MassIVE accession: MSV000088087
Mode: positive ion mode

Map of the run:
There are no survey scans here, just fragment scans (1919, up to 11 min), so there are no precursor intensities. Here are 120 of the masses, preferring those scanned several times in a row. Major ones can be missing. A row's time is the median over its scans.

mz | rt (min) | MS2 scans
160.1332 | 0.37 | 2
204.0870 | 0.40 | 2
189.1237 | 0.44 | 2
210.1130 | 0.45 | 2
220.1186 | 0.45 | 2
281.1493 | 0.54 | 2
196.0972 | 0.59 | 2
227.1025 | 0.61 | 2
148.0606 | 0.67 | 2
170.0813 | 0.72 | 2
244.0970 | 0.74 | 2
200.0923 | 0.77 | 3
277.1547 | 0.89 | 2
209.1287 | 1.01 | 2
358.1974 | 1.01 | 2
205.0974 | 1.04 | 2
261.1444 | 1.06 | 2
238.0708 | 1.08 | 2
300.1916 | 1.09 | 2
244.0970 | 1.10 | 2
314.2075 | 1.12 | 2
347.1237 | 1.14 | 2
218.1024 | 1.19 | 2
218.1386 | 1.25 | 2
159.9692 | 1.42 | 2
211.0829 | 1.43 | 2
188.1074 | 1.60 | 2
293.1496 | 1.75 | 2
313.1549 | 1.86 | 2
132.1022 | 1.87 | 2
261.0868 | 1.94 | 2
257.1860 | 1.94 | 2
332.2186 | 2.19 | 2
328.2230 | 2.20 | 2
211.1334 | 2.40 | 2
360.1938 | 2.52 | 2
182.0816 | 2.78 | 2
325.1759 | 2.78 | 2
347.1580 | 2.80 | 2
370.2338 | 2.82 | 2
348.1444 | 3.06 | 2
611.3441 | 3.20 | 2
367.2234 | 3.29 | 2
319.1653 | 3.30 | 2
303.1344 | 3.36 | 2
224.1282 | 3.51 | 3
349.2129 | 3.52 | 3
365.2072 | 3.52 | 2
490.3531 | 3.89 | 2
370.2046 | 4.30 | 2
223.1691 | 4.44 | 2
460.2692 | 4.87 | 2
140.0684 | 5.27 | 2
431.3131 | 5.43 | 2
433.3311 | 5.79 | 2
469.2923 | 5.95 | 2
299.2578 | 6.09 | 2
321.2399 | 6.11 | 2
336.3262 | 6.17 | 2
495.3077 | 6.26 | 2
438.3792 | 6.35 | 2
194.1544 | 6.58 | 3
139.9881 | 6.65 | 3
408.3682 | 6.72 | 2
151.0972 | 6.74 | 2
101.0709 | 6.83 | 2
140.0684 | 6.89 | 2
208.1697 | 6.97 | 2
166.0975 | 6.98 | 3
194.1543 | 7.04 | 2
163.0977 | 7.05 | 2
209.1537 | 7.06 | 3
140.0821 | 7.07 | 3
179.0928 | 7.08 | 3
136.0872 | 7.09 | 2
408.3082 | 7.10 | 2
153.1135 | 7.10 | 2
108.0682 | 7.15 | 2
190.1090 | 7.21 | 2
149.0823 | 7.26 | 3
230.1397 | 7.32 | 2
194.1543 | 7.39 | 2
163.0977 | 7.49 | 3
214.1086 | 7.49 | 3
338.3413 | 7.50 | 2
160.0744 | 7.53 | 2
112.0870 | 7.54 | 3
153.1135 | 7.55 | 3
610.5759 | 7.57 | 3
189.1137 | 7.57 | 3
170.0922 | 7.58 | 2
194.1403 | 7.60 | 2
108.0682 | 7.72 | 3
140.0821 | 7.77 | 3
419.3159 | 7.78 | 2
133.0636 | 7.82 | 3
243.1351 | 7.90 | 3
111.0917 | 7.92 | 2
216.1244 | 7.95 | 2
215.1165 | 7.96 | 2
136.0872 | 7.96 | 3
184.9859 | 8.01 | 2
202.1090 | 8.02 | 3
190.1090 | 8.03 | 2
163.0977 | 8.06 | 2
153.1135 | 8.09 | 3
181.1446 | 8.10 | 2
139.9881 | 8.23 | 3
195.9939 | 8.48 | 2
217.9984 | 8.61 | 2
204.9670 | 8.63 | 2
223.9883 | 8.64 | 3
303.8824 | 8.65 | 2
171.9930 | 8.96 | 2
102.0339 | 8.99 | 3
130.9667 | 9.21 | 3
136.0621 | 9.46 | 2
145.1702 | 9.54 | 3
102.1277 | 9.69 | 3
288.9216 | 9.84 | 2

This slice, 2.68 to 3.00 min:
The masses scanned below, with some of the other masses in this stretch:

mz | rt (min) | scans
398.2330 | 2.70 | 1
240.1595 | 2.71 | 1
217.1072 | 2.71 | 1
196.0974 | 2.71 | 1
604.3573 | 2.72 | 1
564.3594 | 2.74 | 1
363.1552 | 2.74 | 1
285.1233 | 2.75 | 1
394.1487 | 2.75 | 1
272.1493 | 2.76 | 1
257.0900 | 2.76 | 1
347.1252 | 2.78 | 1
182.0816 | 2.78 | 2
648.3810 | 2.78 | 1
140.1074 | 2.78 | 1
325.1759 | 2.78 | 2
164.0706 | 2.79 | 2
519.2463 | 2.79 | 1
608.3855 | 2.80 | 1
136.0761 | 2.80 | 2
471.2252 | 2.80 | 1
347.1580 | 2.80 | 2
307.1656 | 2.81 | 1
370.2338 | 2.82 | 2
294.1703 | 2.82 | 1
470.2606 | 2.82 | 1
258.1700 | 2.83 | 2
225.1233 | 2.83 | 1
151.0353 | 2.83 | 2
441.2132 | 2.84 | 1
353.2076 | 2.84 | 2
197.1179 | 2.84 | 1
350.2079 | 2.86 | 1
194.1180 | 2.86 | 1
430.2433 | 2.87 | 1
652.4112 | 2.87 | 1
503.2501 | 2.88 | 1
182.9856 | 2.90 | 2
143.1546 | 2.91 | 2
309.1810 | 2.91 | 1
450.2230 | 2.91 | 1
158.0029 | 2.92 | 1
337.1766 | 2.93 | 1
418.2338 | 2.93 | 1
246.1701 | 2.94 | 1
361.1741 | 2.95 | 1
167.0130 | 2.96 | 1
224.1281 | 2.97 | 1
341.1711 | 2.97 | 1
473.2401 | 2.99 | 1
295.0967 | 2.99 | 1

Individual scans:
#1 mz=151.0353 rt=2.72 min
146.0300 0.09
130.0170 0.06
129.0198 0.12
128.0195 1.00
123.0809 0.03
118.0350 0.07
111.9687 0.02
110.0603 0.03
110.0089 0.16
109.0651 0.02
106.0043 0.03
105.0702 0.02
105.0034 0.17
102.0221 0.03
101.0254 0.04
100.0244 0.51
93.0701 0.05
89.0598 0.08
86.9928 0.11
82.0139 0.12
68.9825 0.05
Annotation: Probably not a sample metabolite as such: magnesium adduct ion, MgC5H7N2O2+.

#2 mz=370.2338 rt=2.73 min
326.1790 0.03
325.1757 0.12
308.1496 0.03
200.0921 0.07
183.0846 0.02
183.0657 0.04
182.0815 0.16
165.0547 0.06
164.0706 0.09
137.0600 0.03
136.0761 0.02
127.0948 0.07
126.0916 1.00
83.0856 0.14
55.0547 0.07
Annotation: Tentative composition C18H32N3O5+. This ion alone may not settle the call.
Fragment ions:
- 55.0547 C4H7+
- 83.0856 C6H11+
- 126.0916 C7H12NO+
- 164.0706 C9H10NO2+
- 165.0547 C9H9O3+
- 182.0815 C9H12NO3+
- 200.0921 C9H14NO4+
- 325.1757 C16H25N2O5+ (C2H7N lost)

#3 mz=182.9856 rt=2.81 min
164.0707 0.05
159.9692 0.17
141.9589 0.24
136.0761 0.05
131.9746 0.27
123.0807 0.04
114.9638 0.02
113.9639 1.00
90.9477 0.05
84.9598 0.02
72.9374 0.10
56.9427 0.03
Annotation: Likely inorganic or metal-containing ion.

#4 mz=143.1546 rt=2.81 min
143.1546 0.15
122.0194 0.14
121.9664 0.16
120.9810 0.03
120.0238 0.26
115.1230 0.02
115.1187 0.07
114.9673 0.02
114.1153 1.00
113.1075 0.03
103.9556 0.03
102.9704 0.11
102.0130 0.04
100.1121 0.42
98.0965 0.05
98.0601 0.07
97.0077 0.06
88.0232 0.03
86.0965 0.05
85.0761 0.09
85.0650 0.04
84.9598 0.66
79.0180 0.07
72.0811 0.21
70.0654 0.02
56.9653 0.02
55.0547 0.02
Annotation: Ion C8H19N2+, likely [M+H]+ of C8H18N2; structure open.
Fragment ions:
- 72.0811 C4H10N+ (C4H9N lost)
- 85.0761 C4H9N2+ (C4H10 lost)
- 86.0965 C5H12N+ (C3H7N lost)
- 98.0965 C6H12N+ (C2H7N lost)
- 100.1121 C6H14N+ (C2H5N lost)
- 143.1546 C8H19N2+ (precursor)

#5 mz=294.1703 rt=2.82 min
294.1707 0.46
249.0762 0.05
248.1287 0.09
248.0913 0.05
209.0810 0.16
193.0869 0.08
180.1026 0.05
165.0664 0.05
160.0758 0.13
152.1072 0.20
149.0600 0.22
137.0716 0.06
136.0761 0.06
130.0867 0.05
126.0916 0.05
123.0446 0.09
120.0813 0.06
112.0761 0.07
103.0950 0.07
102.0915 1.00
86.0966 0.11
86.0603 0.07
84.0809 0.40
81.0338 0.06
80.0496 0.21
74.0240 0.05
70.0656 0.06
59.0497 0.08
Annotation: Composition C16H24NO4+; not identified further. A better scan would help confirm this.
Fragment ions:
- 59.0497 C3H7O+
- 70.0656 C4H8N+
- 74.0240 C2H4NO2+
- 80.0496 C5H6N+
- 81.0338 C5H5O+
- 84.0809 C5H10N+
- 86.0603 C4H8NO+
- 86.0966 C5H12N+
- 102.0915 C5H12NO+
- 112.0761 C6H10NO+
- 120.0813 C8H10N+
- 123.0446 C7H7O2+
- 126.0916 C7H12NO+
- 130.0867 C6H12NO2+
- 136.0761 C8H10NO+
- 149.0600 C9H9O2+
- 152.1072 C9H14NO+
- 160.0758 C10H10NO+
- 180.1026 C10H14NO2+
- 193.0869 C11H13O3+
- 209.0810 C11H13O4+ (C5H11N lost)
- 248.1287 C14H18NO3+ (C2H6O lost)
- 294.1707 C16H24NO4+ (precursor)

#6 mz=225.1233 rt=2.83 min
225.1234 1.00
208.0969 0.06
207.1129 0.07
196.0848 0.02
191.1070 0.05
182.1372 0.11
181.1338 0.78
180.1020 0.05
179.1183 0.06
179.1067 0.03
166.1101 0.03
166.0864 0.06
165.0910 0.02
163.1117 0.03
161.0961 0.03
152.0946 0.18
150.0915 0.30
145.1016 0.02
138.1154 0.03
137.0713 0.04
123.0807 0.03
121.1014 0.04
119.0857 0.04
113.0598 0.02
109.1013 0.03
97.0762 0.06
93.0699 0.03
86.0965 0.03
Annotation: Ion C11H17N2O3+, likely [M+H]+ of C11H16N2O3; structure open.
Fragment ions:
- 97.0762 C5H9N2+
- 109.1013 C8H13+
- 119.0857 C9H11+
- 121.1014 C9H13+
- 137.0713 C7H9N2O+ (C4H8O2 lost)
- 150.0915 C9H12NO+ (C2H5NO2 lost)
- 152.0946 C8H12N2O+•
- 166.0864 C9H12NO2+ (C2H5NO lost)
- 179.1183 C10H15N2O+ (CH2O2 lost)
- 180.1020 C10H14NO2+ (CH3NO lost)
- 181.1338 C10H17N2O+ (CO2 lost)
- 207.1129 C11H15N2O2+ (H2O lost)
- 208.0969 C11H14NO3+ (NH3 lost)
- 225.1234 C11H17N2O3+ (precursor)

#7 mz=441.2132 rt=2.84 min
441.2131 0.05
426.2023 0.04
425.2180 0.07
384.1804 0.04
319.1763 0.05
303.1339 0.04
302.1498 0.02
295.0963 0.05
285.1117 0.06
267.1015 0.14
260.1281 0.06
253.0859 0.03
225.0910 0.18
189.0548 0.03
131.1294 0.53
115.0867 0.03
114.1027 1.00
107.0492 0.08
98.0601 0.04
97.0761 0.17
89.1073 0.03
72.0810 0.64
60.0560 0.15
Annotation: Tentative composition C23H29N4O5+.
Fragment ions:
- 72.0810 C4H10N+
- 97.0761 C5H9N2+
- 98.0601 C5H8NO+
- 107.0492 C7H7O+
- 114.1027 C5H12N3+
- 131.1294 C5H15N4+
- 225.0910 C15H13O2+
- 260.1281 C15H18NO3+
- 267.1015 C17H15O3+
- 285.1117 C17H17O4+
- 295.0963 C18H15O4+
- 303.1339 C16H19N2O4+
- 319.1763 C16H23N4O3+
- 384.1804 C22H26NO5+ (CH3N3 lost)
- 441.2131 C23H29N4O5+ (precursor)

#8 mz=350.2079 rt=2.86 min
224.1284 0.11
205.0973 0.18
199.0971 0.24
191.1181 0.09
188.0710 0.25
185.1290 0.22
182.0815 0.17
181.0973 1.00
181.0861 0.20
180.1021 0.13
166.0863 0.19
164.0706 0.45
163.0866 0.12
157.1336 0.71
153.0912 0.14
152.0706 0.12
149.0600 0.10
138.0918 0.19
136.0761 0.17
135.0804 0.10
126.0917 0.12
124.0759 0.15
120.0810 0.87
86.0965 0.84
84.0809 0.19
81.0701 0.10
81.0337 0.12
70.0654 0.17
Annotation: Tentative composition C18H28N3O4+.
Fragment ions:
- 70.0654 C4H8N+
- 81.0337 C5H5O+
- 81.0701 C6H9+
- 84.0809 C5H10N+
- 86.0965 C5H12N+
- 120.0810 C8H10N+
- 124.0759 C7H10NO+
- 126.0917 C7H12NO+
- 135.0804 C9H11O+
- 136.0761 C8H10NO+
- 138.0918 C8H12NO+
- 149.0600 C9H9O2+
- 152.0706 C8H10NO2+
- 153.0912 C9H13O2+
- 157.1336 C8H17N2O+
- 163.0866 C9H11N2O+
- 164.0706 C9H10NO2+
- 166.0863 C9H12NO2+
- 180.1021 C10H14NO2+
- 181.0861 C10H13O3+
- 181.0973 C9H13N2O2+
- 182.0815 C9H12NO3+
- 185.1290 C9H17N2O2+
- 188.0710 C11H10NO2+
- 191.1181 C11H15N2O+
- 199.0971 C10H15O4+
- 205.0973 C11H13N2O2+
- 224.1284 C12H18NO3+
Chance of each structure for C18H27N3O4 [M+H]+:
- 0.05 Ile-Ala-Phe, CCC(C)C(N)C(=O)NC(C)C(=O)NC(Cc1ccccc1)C(=O)O
- 0.05 Ala-Ile-Phe, CCC(C)C(NC(=O)C(C)N)C(=O)NC(Cc1ccccc1)C(=O)O
- 0.04 Leu-Ala-Phe, CC(C)CC(N)C(=O)NC(C)C(=O)NC(Cc1ccccc1)C(=O)O
- 0.86 none of these

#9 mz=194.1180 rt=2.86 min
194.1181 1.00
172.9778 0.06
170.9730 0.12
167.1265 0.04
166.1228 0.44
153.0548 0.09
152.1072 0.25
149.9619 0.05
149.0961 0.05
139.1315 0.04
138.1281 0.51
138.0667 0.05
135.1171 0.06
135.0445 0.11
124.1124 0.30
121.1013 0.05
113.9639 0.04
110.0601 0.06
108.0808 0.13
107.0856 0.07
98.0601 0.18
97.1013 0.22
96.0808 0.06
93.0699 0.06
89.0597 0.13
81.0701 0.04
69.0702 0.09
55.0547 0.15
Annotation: Tentative composition C11H16NO2+. A better scan would help confirm this.
Fragment ions:
- 55.0547 C4H7+
- 69.0702 C5H9+
- 81.0701 C6H9+
- 93.0699 C7H9+
- 96.0808 C6H10N+ (C5H6O2 lost)
- 97.1013 C7H13+ (C4H3NO2 lost)
- 98.0601 C5H8NO+ (C6H8O lost)
- 107.0856 C8H11+ (C3H5NO2 lost)
- 108.0808 C7H10N+ (C4H6O2 lost)
- 110.0601 C6H8NO+ (C5H8O lost)
- 121.1013 C9H13+ (C2H3NO2 lost)
- 124.1124 C8H14N+ (C3H2O2 lost)
- 135.0445 C8H7O2+ (C3H9N lost)
- 135.1171 C10H15+ (CHNO2 lost)
- 138.1281 C9H16N+ (C2O2 lost)
- 149.0961 C10H13O+ (CH3NO lost)
- 152.1072 C9H14NO+ (C2H2O lost)
- 166.1228 C10H16NO+ (CO lost)
- 194.1181 C11H16NO2+ (precursor)

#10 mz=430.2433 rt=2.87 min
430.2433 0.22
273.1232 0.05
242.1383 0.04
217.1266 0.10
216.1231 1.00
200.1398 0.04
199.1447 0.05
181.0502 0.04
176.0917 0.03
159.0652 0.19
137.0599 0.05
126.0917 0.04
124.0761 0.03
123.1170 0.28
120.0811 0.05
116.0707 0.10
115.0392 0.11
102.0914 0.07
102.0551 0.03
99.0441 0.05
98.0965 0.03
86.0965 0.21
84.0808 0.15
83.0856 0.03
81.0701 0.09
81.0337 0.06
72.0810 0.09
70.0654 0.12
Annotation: Tentative composition C21H36NO8+.
Fragment ions:
- 70.0654 C4H8N+
- 72.0810 C4H10N+
- 81.0337 C5H5O+
- 81.0701 C6H9+
- 84.0808 C5H10N+
- 86.0965 C5H12N+
- 99.0441 C5H7O2+
- 102.0914 C5H12NO+
- 115.0392 C5H7O3+
- 116.0707 C5H10NO2+
- 120.0811 C8H10N+
- 123.1170 C9H15+
- 137.0599 C8H9O2+
- 159.0652 C7H11O4+
- 216.1231 C10H18NO4+
- 242.1383 C12H20NO4+
- 430.2433 C21H36NO8+ (precursor)
Chance of each structure for C21H35NO8 [M+H]+:
- 0.14 CC1(C)CC(OC(=O)CCCC(=O)O)CC(C)(C)N1CCOC(=O)CCCC(=O)O (in silico)
- 0.86 none of these

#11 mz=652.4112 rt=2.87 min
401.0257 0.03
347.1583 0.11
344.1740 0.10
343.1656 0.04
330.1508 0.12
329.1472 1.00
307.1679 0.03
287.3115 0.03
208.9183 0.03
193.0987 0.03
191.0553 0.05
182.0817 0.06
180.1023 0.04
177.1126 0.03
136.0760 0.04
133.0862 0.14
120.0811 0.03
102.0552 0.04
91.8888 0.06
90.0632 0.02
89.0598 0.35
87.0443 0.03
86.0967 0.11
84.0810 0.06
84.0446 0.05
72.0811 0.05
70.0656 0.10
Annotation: Tentative composition C28H62NO15+.
Fragment ions:
- 89.0598 C4H9O2+
- 133.0862 C6H13O3+
- 182.0817 C9H12NO3+
- 191.0553 C7H11O6+
- 329.1472 C15H23NO7+•
- 347.1583 C15H25NO8+•

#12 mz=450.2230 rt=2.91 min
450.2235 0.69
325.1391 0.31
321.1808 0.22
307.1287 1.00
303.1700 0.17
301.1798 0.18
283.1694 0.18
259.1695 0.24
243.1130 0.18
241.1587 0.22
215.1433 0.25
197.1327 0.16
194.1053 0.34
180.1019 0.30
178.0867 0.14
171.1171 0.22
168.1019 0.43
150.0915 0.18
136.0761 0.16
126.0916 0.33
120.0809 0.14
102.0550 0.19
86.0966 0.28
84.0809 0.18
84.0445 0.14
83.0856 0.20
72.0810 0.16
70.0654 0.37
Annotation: Losses from the precursor: C5H7NO3 to 321.1808. Formula candidates: C22H32N3O7+ 0.83. If right, neutral C22H31N3O7, [M+H]+. Assuming C22H32N3O7+: assigned ions: 325.1391 C15H21N2O6+, 321.1808 C17H25N2O4+, 307.1287 C15H19N2O5+, 303.1700 C17H23N2O3+, 301.1798 C19H25O3+, 283.1694 C19H23O2+, 259.1695 C17H23O2+, 243.1130 C14H15N2O2+, 241.1587 C17H21O+, 215.1433 C15H19O+, 197.1327 C15H17+, 180.1019 C10H14NO2+, 178.0867 C10H12NO2+, 171.1171 C13H15+, 168.1019 C9H14NO2+, 150.0915 C9H12NO+, 136.0761 C8H10NO+, 126.0916 C7H12NO+, 120.0809 C8H10N+, 102.0550 C4H8NO2+, 86.0966 C5H12N+, 84.0809 C5H10N+, 84.0445 C4H6NO+, 83.0856 C6H11+, 72.0810 C4H10N+, 70.0654 C4H8N+. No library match.

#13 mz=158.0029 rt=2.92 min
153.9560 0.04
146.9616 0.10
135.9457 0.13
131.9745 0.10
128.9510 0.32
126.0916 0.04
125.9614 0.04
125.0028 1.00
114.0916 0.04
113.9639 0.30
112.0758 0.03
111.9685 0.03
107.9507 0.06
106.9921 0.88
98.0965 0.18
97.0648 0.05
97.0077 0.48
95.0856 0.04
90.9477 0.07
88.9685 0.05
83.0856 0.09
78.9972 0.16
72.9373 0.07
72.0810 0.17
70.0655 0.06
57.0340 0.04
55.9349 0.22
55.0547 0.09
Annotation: No confident formula. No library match.

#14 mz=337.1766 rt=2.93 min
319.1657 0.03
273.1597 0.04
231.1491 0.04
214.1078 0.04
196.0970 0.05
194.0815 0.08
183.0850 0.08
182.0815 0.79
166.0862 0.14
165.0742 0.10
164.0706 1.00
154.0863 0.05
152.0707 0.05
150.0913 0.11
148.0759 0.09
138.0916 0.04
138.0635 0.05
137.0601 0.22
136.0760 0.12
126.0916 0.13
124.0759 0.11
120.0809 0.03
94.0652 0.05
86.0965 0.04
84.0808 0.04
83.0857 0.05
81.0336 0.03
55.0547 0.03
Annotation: Ion C17H25N2O5+, likely [M+H]+ of C17H24N2O5; structure open. A better scan would help confirm this.
Fragment ions:
- 83.0857 C6H11+
- 84.0808 C5H10N+
- 94.0652 C6H8N+
- 124.0759 C7H10NO+
- 126.0916 C7H12NO+
- 136.0760 C8H10NO+
- 137.0601 C8H9O2+
- 148.0759 C9H10NO+
- 150.0913 C9H12NO+
- 152.0707 C8H10NO2+
- 154.0863 C8H12NO2+
- 164.0706 C9H10NO2+
- 166.0862 C9H12NO2+
- 182.0815 C9H12NO3+
- 194.0815 C10H12NO3+
- 196.0970 C10H14NO3+

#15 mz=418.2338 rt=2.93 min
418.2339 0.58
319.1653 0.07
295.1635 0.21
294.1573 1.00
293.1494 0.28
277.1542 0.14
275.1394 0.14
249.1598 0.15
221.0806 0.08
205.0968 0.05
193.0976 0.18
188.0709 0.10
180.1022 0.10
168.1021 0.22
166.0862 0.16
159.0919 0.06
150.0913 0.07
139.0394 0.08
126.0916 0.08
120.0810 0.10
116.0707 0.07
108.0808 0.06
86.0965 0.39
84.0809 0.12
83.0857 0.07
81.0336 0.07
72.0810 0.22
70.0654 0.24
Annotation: Tentative composition C22H32N3O5+.
Fragment ions:
- 70.0654 C4H8N+
- 72.0810 C4H10N+
- 81.0336 C5H5O+
- 83.0857 C6H11+
- 84.0809 C5H10N+
- 86.0965 C5H12N+
- 108.0808 C7H10N+
- 116.0707 C5H10NO2+
- 120.0810 C8H10N+
- 126.0916 C7H12NO+
- 139.0394 C7H7O3+
- 150.0913 C9H12NO+
- 159.0919 C10H11N2+
- 166.0862 C9H12NO2+
- 168.1021 C9H14NO2+
- 180.1022 C10H14NO2+
- 188.0709 C11H10NO2+
- 193.0976 C10H13N2O2+
- 205.0968 C11H13N2O2+
- 221.0806 C12H13O4+
- 249.1598 C14H21N2O2+
- 275.1394 C15H19N2O3+
- 277.1542 C15H21N2O3+
- 293.1494 C15H21N2O4+
- 294.1573 C15H22N2O4+•
- 319.1653 C17H23N2O4+ (C5H9NO lost)
- 418.2339 C22H32N3O5+ (precursor)

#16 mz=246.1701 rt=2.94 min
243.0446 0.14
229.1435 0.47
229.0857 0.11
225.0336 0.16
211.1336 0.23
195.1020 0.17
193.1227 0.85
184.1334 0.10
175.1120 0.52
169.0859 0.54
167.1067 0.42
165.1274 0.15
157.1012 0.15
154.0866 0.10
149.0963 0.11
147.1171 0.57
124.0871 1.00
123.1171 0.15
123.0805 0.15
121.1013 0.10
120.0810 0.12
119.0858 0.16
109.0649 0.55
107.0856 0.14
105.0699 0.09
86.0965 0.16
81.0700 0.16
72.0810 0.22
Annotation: Composition C12H24NO4+; not identified further.
Fragment ions:
- 81.0700 C6H9+
- 105.0699 C8H9+
- 107.0856 C8H11+
- 109.0649 C7H9O+
- 119.0858 C9H11+
- 121.1013 C9H13+
- 123.0805 C8H11O+
- 123.1171 C9H15+
- 147.1171 C11H15+
- 149.0963 C10H13O+
- 157.1012 C12H13+
- 165.1274 C11H17O+
- 167.1067 C10H15O2+
- 169.0859 C9H13O3+
- 175.1120 C12H15O+
- 184.1334 C10H18NO2+ (C2H6O2 lost)
- 193.1227 C12H17O2+ (2 H2O + NH3 lost)
- 211.1336 C12H19O3+ (H2O + NH3 lost)
- 229.1435 C12H21O4+ (NH3 lost)

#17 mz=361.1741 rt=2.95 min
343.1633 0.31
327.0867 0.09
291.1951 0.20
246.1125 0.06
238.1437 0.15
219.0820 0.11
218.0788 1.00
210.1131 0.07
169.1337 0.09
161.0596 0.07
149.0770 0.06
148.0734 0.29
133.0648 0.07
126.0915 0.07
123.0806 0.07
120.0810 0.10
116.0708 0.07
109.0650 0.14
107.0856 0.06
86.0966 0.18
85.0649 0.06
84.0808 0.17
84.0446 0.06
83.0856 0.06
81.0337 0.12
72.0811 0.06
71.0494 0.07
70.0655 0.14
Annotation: Losses from the precursor: H2O to 343.1633. Low-mass fragments fit 169.1337 C9H17N2O+, 126.0915 C7H12NO+, 123.0806 C8H11O+, 120.0810 C8H10N+, 116.0708 C5H10NO2+, 109.0650 C7H9O+, 107.0856 C8H11+, 86.0966 C5H12N+, 85.0649 C5H9O+, 84.0808 C5H10N+, 84.0446 C4H6NO+, 83.0856 C6H11+, 81.0337 C5H5O+, 72.0811 C4H10N+, 71.0494 C4H7O+, 70.0655 C4H8N+. Possible markers: 86.0966 (leucine or isoleucine immonium), 84.0808 (lysine or pipecolate immonium). Formula candidates: C17H26N2NaO5+ 0.18. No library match.

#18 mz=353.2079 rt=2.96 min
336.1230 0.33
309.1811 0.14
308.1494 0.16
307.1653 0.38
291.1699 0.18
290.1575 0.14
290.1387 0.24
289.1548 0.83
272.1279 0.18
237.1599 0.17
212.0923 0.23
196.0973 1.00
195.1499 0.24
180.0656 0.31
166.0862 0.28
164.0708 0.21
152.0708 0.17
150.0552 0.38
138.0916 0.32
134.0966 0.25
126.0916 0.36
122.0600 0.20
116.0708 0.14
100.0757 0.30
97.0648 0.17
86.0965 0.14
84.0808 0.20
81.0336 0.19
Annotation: Losses from the precursor: C2H7N to 308.1494, C2H6O to 307.1653. Low-mass fragments fit 152.0708 C8H10NO2+, 138.0916 C8H12NO+, 134.0966 C9H12N+, 126.0916 C7H12NO+, 122.0600 C7H8NO+, 116.0708 C5H10NO2+, 100.0757 C5H10NO+, 97.0648 C6H9O+, 86.0965 C5H12N+, 84.0808 C5H10N+, 81.0336 C5H5O+. Possible markers: 84.0808 (lysine or pipecolate immonium). Formula candidates: C18H29N2O5+ 0.24. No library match.

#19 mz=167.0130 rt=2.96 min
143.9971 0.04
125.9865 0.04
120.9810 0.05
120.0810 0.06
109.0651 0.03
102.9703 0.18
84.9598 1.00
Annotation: Likely inorganic or metal-containing ion.

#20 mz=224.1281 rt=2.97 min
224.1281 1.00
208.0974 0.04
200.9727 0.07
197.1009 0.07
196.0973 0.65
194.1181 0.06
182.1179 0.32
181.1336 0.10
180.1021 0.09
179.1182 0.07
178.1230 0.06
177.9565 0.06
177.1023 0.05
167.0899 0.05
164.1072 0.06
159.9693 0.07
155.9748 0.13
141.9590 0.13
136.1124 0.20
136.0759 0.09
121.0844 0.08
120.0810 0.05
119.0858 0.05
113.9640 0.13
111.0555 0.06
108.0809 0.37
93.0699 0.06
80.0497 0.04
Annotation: Tentative composition C12H18NO3+.
Fragment ions:
- 80.0497 C5H6N+
- 93.0699 C7H9+
- 108.0809 C7H10N+
- 119.0858 C9H11+
- 120.0810 C8H10N+
- 136.0759 C8H10NO+ (C4H8O2 lost)
- 136.1124 C9H14N+ (C3H4O3 lost)
- 164.1072 C10H14NO+ (C2H4O2 lost)
- 178.1230 C11H16NO+ (CH2O2 lost)
- 180.1021 C10H14NO2+ (C2H4O lost)
- 182.1179 C10H16NO2+ (C2H2O lost)
- 194.1181 C11H16NO2+ (CH2O lost)
- 196.0973 C10H14NO3+ (C2H4 lost)
- 208.0974 C11H14NO3+ (CH4 lost)
- 224.1281 C12H18NO3+ (precursor)

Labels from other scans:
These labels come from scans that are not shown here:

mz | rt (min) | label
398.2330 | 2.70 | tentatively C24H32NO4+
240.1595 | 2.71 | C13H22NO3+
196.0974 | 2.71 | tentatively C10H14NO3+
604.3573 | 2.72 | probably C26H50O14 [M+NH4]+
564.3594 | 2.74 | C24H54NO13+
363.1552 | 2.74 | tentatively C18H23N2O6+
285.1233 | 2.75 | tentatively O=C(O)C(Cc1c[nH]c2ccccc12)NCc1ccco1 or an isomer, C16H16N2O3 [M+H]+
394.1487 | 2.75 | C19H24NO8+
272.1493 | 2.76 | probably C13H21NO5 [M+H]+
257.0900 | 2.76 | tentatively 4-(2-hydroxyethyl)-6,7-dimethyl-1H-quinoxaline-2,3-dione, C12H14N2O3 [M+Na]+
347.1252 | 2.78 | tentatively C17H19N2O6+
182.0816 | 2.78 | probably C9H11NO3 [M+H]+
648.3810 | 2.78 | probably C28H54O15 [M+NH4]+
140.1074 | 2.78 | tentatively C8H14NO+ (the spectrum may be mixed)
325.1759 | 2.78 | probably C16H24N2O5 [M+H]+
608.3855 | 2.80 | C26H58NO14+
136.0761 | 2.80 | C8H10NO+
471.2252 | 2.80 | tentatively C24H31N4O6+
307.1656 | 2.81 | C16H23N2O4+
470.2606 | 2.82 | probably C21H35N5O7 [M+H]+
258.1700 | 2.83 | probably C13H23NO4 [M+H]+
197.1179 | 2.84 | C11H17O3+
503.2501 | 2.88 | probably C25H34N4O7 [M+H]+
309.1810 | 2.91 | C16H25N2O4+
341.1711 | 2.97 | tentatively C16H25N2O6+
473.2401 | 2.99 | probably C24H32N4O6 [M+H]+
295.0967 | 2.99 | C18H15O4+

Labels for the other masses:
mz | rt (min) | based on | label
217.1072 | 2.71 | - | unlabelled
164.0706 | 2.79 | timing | probably [M+H-H2O]+ of the molecule that gives 182.0816 (C9H11NO3)
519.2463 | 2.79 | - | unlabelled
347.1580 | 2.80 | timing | probably [M+Na]+ of the molecule that gives 325.1759 (C16H24N2O5)
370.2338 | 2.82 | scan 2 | tentatively C18H32N3O5+
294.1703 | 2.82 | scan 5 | probably C16H24NO4+
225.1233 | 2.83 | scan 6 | probably C11H16N2O3 [M+H]+
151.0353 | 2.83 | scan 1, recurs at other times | probably a magnesium adduct ion (perhaps background, or a peak's tail)
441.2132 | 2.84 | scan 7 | tentatively C23H29N4O5+
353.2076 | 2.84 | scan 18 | unlabelled
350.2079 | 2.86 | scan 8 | tentatively C18H28N3O4+
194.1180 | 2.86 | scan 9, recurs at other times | tentatively C11H16NO2+ (perhaps background, or a peak's tail)
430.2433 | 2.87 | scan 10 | tentatively C21H36NO8+
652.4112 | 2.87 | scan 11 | tentatively C28H62NO15+
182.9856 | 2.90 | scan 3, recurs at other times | probably an inorganic or metal-containing ion (perhaps background, or a peak's tail)
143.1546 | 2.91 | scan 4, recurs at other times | probably C8H18N2 [M+H]+ (perhaps background, or a peak's tail)
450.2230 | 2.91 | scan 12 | unlabelled
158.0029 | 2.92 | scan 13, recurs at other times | unlabelled (perhaps background, or a peak's tail)
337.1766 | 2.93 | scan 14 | probably C17H24N2O5 [M+H]+
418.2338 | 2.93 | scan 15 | tentatively C22H32N3O5+
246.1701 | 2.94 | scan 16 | C12H24NO4+
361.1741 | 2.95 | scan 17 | unlabelled
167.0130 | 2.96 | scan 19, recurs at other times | probably an inorganic or metal-containing ion (perhaps background, or a peak's tail)
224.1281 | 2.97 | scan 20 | tentatively C12H18NO3+

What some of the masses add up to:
- At 2.78 min, 2 masses probably come from one molecule, C9H11NO3: 182.0816 [M+H]+ and 164.0706 [M+H-H2O]+.
- At 2.78 min, 2 masses probably come from one molecule, C16H24N2O5: 325.1759 [M+H]+ and 347.1580 [M+Na]+.